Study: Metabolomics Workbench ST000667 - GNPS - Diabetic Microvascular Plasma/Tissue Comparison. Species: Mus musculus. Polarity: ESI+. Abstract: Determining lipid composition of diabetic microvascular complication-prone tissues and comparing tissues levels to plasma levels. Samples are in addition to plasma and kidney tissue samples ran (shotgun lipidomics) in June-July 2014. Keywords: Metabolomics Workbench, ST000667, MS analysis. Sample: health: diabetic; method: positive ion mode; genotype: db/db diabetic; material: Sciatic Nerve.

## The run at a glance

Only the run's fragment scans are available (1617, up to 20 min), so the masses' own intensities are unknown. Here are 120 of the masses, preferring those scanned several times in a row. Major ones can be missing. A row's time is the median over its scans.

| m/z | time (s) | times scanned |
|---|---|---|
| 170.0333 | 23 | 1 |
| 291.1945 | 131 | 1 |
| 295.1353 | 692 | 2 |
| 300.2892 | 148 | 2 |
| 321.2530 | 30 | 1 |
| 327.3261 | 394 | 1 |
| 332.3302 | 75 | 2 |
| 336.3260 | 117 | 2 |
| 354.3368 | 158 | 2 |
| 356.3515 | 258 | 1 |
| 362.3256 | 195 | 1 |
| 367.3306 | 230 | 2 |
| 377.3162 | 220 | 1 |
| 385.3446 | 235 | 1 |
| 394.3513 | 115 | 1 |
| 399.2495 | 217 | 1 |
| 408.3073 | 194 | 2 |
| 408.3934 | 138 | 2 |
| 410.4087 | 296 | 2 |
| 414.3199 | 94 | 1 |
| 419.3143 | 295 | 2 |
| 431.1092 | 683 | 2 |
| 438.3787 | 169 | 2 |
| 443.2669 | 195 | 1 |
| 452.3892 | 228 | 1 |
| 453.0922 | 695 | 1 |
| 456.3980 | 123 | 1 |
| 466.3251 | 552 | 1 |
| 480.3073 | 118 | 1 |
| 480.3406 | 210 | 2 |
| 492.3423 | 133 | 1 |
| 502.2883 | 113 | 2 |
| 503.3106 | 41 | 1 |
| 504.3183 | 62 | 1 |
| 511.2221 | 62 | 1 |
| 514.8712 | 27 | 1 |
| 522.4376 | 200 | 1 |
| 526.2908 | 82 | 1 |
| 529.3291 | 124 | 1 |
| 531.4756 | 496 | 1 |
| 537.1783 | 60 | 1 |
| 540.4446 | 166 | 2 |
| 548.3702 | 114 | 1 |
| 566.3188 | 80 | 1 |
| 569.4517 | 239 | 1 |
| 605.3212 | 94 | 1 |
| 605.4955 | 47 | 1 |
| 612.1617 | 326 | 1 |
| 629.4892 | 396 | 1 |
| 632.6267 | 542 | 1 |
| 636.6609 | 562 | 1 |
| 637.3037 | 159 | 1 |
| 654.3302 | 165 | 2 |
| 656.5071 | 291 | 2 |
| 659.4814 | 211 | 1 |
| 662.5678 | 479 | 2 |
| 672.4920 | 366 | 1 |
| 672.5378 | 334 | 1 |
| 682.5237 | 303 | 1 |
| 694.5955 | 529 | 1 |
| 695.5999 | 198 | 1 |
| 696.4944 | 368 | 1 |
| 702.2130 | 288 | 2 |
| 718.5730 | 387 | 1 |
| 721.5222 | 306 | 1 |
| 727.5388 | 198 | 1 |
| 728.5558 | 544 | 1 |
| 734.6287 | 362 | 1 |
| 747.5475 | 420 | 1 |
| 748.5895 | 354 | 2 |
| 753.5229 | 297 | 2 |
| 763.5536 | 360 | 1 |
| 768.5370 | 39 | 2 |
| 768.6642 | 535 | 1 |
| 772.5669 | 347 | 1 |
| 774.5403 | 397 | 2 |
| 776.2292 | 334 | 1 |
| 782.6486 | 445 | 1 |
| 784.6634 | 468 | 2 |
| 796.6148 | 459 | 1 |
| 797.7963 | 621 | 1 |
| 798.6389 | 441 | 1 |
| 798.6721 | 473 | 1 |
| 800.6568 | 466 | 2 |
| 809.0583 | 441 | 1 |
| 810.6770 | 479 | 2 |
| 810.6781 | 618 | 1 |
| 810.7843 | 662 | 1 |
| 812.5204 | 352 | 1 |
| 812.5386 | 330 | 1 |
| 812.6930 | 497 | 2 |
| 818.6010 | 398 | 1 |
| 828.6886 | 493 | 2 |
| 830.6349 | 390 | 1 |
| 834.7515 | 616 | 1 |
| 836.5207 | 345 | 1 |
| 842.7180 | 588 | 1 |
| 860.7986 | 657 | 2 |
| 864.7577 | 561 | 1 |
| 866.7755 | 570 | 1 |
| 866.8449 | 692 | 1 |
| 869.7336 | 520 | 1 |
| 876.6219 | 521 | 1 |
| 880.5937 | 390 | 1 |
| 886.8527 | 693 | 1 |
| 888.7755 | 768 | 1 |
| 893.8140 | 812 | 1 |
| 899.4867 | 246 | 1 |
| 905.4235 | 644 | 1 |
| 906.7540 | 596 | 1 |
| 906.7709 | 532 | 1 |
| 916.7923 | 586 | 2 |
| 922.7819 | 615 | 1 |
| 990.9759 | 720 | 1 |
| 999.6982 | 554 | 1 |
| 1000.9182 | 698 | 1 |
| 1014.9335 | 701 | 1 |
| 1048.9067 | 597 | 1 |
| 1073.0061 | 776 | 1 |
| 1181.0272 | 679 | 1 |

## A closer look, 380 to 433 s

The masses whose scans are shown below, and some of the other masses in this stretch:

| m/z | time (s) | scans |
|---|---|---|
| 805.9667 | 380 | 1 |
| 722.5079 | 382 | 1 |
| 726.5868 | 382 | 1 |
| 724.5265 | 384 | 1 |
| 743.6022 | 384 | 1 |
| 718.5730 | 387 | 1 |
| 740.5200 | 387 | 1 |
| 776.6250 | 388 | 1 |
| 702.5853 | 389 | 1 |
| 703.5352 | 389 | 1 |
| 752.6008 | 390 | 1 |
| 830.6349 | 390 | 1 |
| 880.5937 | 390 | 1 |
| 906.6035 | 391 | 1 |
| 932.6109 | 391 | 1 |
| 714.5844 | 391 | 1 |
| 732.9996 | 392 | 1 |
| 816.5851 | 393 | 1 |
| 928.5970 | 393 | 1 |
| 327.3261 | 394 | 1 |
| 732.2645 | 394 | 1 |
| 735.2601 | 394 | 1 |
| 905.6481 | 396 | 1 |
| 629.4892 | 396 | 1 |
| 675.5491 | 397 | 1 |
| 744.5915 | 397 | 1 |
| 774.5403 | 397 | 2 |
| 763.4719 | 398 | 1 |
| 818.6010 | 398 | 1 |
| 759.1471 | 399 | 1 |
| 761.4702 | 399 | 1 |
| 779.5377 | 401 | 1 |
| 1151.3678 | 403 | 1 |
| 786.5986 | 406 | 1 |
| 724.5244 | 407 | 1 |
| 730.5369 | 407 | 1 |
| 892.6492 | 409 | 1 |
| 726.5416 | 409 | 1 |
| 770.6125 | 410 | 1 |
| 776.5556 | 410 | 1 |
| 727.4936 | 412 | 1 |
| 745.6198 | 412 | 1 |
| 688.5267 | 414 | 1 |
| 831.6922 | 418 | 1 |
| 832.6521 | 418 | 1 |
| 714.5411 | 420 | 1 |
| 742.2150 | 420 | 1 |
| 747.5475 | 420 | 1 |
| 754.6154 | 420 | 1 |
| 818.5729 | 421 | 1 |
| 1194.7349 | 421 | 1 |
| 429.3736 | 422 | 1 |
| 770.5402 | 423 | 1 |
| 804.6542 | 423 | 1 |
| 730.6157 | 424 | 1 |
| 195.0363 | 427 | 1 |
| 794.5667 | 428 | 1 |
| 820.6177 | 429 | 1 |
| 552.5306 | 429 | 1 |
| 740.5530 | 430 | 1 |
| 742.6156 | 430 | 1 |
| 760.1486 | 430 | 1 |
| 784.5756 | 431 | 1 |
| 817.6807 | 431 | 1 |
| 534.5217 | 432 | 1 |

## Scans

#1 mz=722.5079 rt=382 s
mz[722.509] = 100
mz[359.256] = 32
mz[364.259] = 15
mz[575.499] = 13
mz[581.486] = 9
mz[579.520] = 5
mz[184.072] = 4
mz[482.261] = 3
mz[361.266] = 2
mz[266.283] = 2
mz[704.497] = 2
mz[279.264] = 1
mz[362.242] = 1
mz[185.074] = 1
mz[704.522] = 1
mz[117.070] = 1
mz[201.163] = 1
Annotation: Composition C41H73NO7P+; not identified further. (p = 1.00).
Peaks:
  m/z 722.509 precursor
  m/z 704.497 C41H71NO6P+ loss of H2O
  m/z 364.259 C18H39NO4P+
  m/z 359.256 C23H35O3+
  m/z 266.283 C18H36N+

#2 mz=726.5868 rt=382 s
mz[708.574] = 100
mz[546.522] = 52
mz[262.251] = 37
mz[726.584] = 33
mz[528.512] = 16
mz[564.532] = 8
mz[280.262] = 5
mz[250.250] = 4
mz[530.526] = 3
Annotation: Likely the lipid HexCer 36:2;O2 (C42H79NO8, [M+H]+). (p = 0.72).
Peaks:
  m/z 726.584 precursor
  m/z 708.574 C42H78NO7+ loss of H2O
  m/z 564.532 C36H70NO3+
  m/z 546.522 C36H68NO2+
  m/z 280.262 C18H34NO+
  m/z 262.251 C18H32N+

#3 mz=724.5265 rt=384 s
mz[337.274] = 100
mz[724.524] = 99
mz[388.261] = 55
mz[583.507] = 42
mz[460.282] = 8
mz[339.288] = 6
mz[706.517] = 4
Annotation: Tentatively the lipid PE O-36:5 (C41H74NO7P, [M+H]+). (p = 0.62).
Peaks:
  m/z 724.524 precursor
  m/z 583.507 C39H67O3+
  m/z 460.282 C23H43NO6P+
  m/z 339.288 C21H39O3+
  m/z 337.274 C21H37O3+

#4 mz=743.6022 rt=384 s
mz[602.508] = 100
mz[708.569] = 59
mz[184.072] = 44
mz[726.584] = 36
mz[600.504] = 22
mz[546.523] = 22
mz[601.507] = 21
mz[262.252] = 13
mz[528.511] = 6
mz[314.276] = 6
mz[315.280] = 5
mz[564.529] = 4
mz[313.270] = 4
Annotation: Likely the lipid SM 37:2;O2 (C42H83N2O6P, [M+H]+). A better scan would help confirm this. (p = 0.88).
Peaks:
  m/z 726.584 C42H81NO6P+ loss of NH3
  m/z 708.569 C42H79NO5P+ loss of H2O + NH3
  m/z 546.523 C36H68NO2+
  m/z 262.252 C18H32N+
  m/z 184.072 C5H15NO4P+

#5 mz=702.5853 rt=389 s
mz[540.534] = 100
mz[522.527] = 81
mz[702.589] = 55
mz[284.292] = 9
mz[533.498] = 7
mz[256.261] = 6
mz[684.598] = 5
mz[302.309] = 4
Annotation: Likely the lipid HexCer 34:0;O2 (C40H79NO8, [M+H]+). (p = 0.74).
Peaks:
  m/z 702.589 precursor
  m/z 540.534 C34H70NO3+
  m/z 522.527 C34H68NO2+

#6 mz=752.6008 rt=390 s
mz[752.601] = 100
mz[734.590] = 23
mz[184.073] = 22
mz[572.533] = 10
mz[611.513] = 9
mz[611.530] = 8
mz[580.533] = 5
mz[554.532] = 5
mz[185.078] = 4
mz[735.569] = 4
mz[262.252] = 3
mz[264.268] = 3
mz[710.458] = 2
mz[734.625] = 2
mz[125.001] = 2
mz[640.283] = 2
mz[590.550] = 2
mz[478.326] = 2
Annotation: Formula candidates: C42H83NNaO8+, score 0.15. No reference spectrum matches.

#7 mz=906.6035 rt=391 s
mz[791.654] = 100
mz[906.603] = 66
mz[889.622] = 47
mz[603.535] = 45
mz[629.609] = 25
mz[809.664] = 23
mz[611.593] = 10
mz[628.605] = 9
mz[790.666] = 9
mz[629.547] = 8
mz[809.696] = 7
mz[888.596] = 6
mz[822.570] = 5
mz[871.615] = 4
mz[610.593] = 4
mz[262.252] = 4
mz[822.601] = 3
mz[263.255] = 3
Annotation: Best ion formula, uncertain: C47H89NO13P+. (p = 0.76).
Peaks:
  m/z 906.603 precursor
  m/z 888.596 C47H87NO12P+ loss of H2O
  m/z 629.609 C39H81O5+
  m/z 628.605 C42H78NO2+
  m/z 603.535 C39H71O4+

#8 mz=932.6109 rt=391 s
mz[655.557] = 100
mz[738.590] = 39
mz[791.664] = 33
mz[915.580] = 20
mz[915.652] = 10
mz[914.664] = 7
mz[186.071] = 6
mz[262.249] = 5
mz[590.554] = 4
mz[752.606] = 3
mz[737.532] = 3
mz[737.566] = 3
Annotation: Best ion formula, uncertain: C49H91NO13P+. A better scan would help confirm this. (p = 0.73).
Peaks:
  m/z 590.554 C38H72NO3+

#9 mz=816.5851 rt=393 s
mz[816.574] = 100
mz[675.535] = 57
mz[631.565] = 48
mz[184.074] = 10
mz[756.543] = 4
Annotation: Ion C48H83NO7P+, likely [M+H]+ of C48H82NO7P; structure open. A better scan would help confirm this. (p = 0.86).
Peaks:
  m/z 631.565 C41H75O4+
  m/z 184.074 C5H15NO4P+

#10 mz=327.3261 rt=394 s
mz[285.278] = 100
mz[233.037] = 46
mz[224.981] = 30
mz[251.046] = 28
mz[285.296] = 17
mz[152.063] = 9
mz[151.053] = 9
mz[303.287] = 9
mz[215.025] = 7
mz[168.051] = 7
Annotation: Composition C21H43O2+; not identified further. A better scan would help confirm this.

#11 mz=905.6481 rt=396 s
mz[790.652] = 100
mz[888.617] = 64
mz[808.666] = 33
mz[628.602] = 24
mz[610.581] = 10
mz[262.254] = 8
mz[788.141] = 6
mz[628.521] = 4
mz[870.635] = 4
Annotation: Tentatively the lipid SHexCer 42:3;O2 (C48H89NO11S, [M+NH4]+). (p = 0.53).
Peaks:
  m/z 888.617 C48H90NO11S+ loss of NH3
  m/z 808.666 C48H90NO8+ loss of H3NO3S
  m/z 610.581 C38H76NO4+
  m/z 262.254 C18H32N+

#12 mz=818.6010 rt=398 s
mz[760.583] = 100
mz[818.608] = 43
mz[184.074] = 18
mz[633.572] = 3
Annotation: Likely the lipid PC O-40:7 (C48H84NO7P, [M+H]+). (p = 0.82).
Peaks:
  m/z 818.608 precursor
  m/z 184.074 C5H15NO4P+

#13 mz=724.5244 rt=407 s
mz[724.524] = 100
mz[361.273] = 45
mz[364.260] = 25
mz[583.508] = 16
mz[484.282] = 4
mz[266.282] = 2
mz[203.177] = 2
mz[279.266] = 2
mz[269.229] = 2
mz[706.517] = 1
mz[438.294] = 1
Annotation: Tentatively the lipid PE O-36:5 (C41H74NO7P, [M+H]+). (p = 0.59).
Peaks:
  m/z 724.524 precursor
  m/z 583.508 C39H67O3+
  m/z 484.282 C25H43NO6P+
  m/z 364.260 C18H39NO4P+
  m/z 361.273 C23H37O3+

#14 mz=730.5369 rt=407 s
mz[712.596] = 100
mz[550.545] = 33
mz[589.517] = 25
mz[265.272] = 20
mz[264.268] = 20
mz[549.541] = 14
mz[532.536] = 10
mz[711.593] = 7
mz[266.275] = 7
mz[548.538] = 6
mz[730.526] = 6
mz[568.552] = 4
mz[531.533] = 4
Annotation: Composition C40H77NO8P+; not identified further.

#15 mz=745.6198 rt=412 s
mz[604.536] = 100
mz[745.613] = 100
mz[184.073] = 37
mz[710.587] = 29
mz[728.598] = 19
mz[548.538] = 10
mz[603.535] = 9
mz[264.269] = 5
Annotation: Mass differences fit NH3 to 728.598, H2O + NH3 to 710.587. Formula candidates: C42H86N2O6P+, score 0.58. If C42H86N2O6P+: assigned ions: 728.598 C42H83NO6P+, 710.587 C42H81NO5P+, 548.538 C36H70NO2+, 264.269 C18H34N+, 184.073 C5H15NO4P+. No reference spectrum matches.

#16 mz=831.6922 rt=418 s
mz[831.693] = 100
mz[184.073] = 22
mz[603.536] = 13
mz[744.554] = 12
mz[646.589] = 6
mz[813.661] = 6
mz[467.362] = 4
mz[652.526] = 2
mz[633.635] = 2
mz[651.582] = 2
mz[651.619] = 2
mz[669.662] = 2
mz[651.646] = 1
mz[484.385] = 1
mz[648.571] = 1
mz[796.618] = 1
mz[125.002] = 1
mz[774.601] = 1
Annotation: Best ion formula, uncertain: C47H96N2O7P+. (p = 0.63).
Peaks:
  m/z 831.693 precursor
  m/z 669.662 C45H85N2O+
  m/z 652.526 C35H75NO7P+
  m/z 648.571 C37H79NO5P+
  m/z 646.589 C38H81NO4P+
  m/z 467.362 C23H52N2O5P+
  m/z 184.073 C5H15NO4P+

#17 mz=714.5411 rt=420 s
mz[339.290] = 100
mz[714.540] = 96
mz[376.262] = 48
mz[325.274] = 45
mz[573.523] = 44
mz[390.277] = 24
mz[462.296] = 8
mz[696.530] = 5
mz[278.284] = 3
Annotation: Best ion formula, uncertain: C40H77NO7P+.
Peaks:
  m/z 714.540 precursor
  m/z 696.530 C40H75NO6P+ loss of H2O
  m/z 573.523 C38H69O3+
  m/z 462.296 C23H45NO6P+
  m/z 339.290 C21H39O3+
  m/z 325.274 C20H37O3+

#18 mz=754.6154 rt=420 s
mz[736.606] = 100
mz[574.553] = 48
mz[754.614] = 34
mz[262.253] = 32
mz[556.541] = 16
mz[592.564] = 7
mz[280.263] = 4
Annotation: Tentatively the lipid HexCer 38:2;O2 (C44H83NO8, [M+H]+). (p = 0.65).
Peaks:
  m/z 754.614 precursor
  m/z 736.606 C44H82NO7+ loss of H2O
  m/z 592.564 C38H74NO3+
  m/z 574.553 C38H72NO2+
  m/z 280.263 C18H34NO+
  m/z 262.253 C18H32N+

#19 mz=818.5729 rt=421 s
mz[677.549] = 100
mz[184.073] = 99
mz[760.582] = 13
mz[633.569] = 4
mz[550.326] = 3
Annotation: Composition C47H81NO8P+; not identified further. (p = 0.96). Class: Glycerophospholipids.
Peaks:
  m/z 184.073 C5H15NO4P+

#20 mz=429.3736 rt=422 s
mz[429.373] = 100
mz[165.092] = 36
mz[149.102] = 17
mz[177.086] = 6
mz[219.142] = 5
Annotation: Best ion formula, uncertain: C29H49O2+. A better scan would help confirm this. (p = 0.75).
Peaks:
  m/z 429.373 precursor
  m/z 165.092 C10H13O2+

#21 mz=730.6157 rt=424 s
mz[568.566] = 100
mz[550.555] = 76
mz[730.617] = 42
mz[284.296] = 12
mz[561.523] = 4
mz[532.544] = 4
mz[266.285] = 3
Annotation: Likely the lipid HexCer 36:0;O2 (C42H83NO8, [M+H]+). (p = 0.81).
Peaks:
  m/z 730.617 precursor
  m/z 568.566 C36H74NO3+
  m/z 550.555 C36H72NO2+
  m/z 284.296 C18H38NO+

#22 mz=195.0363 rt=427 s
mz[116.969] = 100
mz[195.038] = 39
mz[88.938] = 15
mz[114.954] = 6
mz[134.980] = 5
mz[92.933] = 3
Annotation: Likely inorganic or metal-containing ion. (p = 0.80)

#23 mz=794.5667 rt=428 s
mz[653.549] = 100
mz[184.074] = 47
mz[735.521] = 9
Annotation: Best ion formula, uncertain: C45H81NO8P+.

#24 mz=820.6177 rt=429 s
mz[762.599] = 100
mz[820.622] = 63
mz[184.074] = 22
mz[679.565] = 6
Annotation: Likely the lipid PC O-40:6 (C48H86NO7P, [M+H]+). (p = 0.83).
Peaks:
  m/z 820.622 precursor
  m/z 184.074 C5H15NO4P+

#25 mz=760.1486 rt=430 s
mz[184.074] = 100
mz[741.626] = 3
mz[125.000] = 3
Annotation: Likely siloxane background ion. A better scan would help confirm this. (p = 0.90)

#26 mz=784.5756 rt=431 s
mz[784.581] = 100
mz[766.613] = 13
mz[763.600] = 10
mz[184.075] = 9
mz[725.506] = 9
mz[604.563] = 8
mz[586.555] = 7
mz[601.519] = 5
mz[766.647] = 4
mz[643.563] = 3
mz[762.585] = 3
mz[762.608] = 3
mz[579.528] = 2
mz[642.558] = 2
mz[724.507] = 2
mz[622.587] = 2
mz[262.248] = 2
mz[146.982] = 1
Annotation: Best ion formula, uncertain: C42H84NNaO8P+. Another ion of the same compound would help confirm this. (p = 0.59).
Peaks:
  m/z 784.581 precursor
  m/z 725.506 C39H75NaO8P+ loss of C3H9N
  m/z 643.563 C40H76NaO4+
  m/z 184.075 C12H10NO+
  m/z 146.982 C2H5NaO4P+

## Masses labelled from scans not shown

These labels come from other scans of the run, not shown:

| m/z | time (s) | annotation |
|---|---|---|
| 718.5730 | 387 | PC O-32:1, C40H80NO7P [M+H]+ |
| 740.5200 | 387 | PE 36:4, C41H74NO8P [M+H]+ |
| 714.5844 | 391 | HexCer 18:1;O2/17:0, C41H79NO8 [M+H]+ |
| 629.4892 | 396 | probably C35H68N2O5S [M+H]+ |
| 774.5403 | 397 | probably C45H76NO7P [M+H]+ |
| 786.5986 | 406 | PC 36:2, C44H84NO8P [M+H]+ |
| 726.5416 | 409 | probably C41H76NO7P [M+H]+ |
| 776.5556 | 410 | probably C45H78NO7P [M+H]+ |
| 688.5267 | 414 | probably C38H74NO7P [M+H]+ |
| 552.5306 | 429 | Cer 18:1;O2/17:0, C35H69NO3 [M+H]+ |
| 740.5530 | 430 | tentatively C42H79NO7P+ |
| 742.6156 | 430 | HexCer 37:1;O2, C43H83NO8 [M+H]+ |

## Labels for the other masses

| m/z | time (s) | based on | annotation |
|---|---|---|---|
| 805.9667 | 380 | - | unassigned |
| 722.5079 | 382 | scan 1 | C41H73NO7P+ |
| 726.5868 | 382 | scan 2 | likely HexCer 36:2;O2, C42H79NO8 [M+H]+ |
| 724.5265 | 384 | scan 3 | tentatively PE O-36:5, C41H74NO7P [M+H]+ |
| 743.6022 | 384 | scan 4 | likely SM 37:2;O2, C42H83N2O6P [M+H]+ |
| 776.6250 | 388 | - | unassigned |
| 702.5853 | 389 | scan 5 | likely HexCer 34:0;O2, C40H79NO8 [M+H]+ |
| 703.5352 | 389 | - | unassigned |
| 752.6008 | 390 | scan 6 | unassigned |
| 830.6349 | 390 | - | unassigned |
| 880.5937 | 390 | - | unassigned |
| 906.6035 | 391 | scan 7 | tentatively C47H89NO13P+ |
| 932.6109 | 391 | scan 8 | tentatively C49H91NO13P+ |
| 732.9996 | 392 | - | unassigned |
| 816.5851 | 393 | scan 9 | probably C48H82NO7P [M+H]+ |
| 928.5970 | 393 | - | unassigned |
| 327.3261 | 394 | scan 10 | probably C21H43O2+ |
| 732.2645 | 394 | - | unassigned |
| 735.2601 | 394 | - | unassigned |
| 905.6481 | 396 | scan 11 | tentatively SHexCer 42:3;O2, C48H89NO11S [M+NH4]+ |
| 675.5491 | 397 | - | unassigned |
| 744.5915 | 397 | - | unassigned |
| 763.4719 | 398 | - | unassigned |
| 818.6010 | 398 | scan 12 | likely PC O-40:7, C48H84NO7P [M+H]+ |
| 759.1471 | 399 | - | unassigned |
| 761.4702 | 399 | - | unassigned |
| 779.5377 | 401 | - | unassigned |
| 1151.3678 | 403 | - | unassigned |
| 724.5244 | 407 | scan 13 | tentatively PE O-36:5, C41H74NO7P [M+H]+ |
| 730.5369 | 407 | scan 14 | probably C40H77NO8P+ |
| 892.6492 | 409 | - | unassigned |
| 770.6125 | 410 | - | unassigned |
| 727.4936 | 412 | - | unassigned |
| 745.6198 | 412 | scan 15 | unassigned |
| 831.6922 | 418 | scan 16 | tentatively C47H96N2O7P+ |
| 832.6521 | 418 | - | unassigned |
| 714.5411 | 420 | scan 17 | tentatively C40H77NO7P+ |
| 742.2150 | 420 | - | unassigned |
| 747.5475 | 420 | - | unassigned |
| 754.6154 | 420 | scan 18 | tentatively HexCer 38:2;O2, C44H83NO8 [M+H]+ |
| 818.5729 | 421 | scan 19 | C47H81NO8P+ |
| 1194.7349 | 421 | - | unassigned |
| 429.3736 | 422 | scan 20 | tentatively C29H49O2+ |
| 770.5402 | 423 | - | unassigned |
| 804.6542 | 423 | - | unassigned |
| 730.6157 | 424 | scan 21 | likely HexCer 36:0;O2, C42H83NO8 [M+H]+ |
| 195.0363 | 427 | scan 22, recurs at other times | probably an inorganic or metal-containing ion (perhaps background, or a peak's tail) |
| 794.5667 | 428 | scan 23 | tentatively C45H81NO8P+ |
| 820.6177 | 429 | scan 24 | likely PC O-40:6, C48H86NO7P [M+H]+ |
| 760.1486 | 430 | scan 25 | probably a siloxane background ion |
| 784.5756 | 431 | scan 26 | tentatively C42H84NNaO8P+ |
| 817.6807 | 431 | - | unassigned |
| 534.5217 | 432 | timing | probably [M+H-H2O]+ of the molecule that gives 552.5306 (Cer 18:1;O2/17:0) |

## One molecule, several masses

- At 429 s, 2 masses probably come from one molecule, Cer 18:1;O2/17:0 (C35H69NO3): 552.5306 [M+H]+ and 534.5217 [M+H-H2O]+.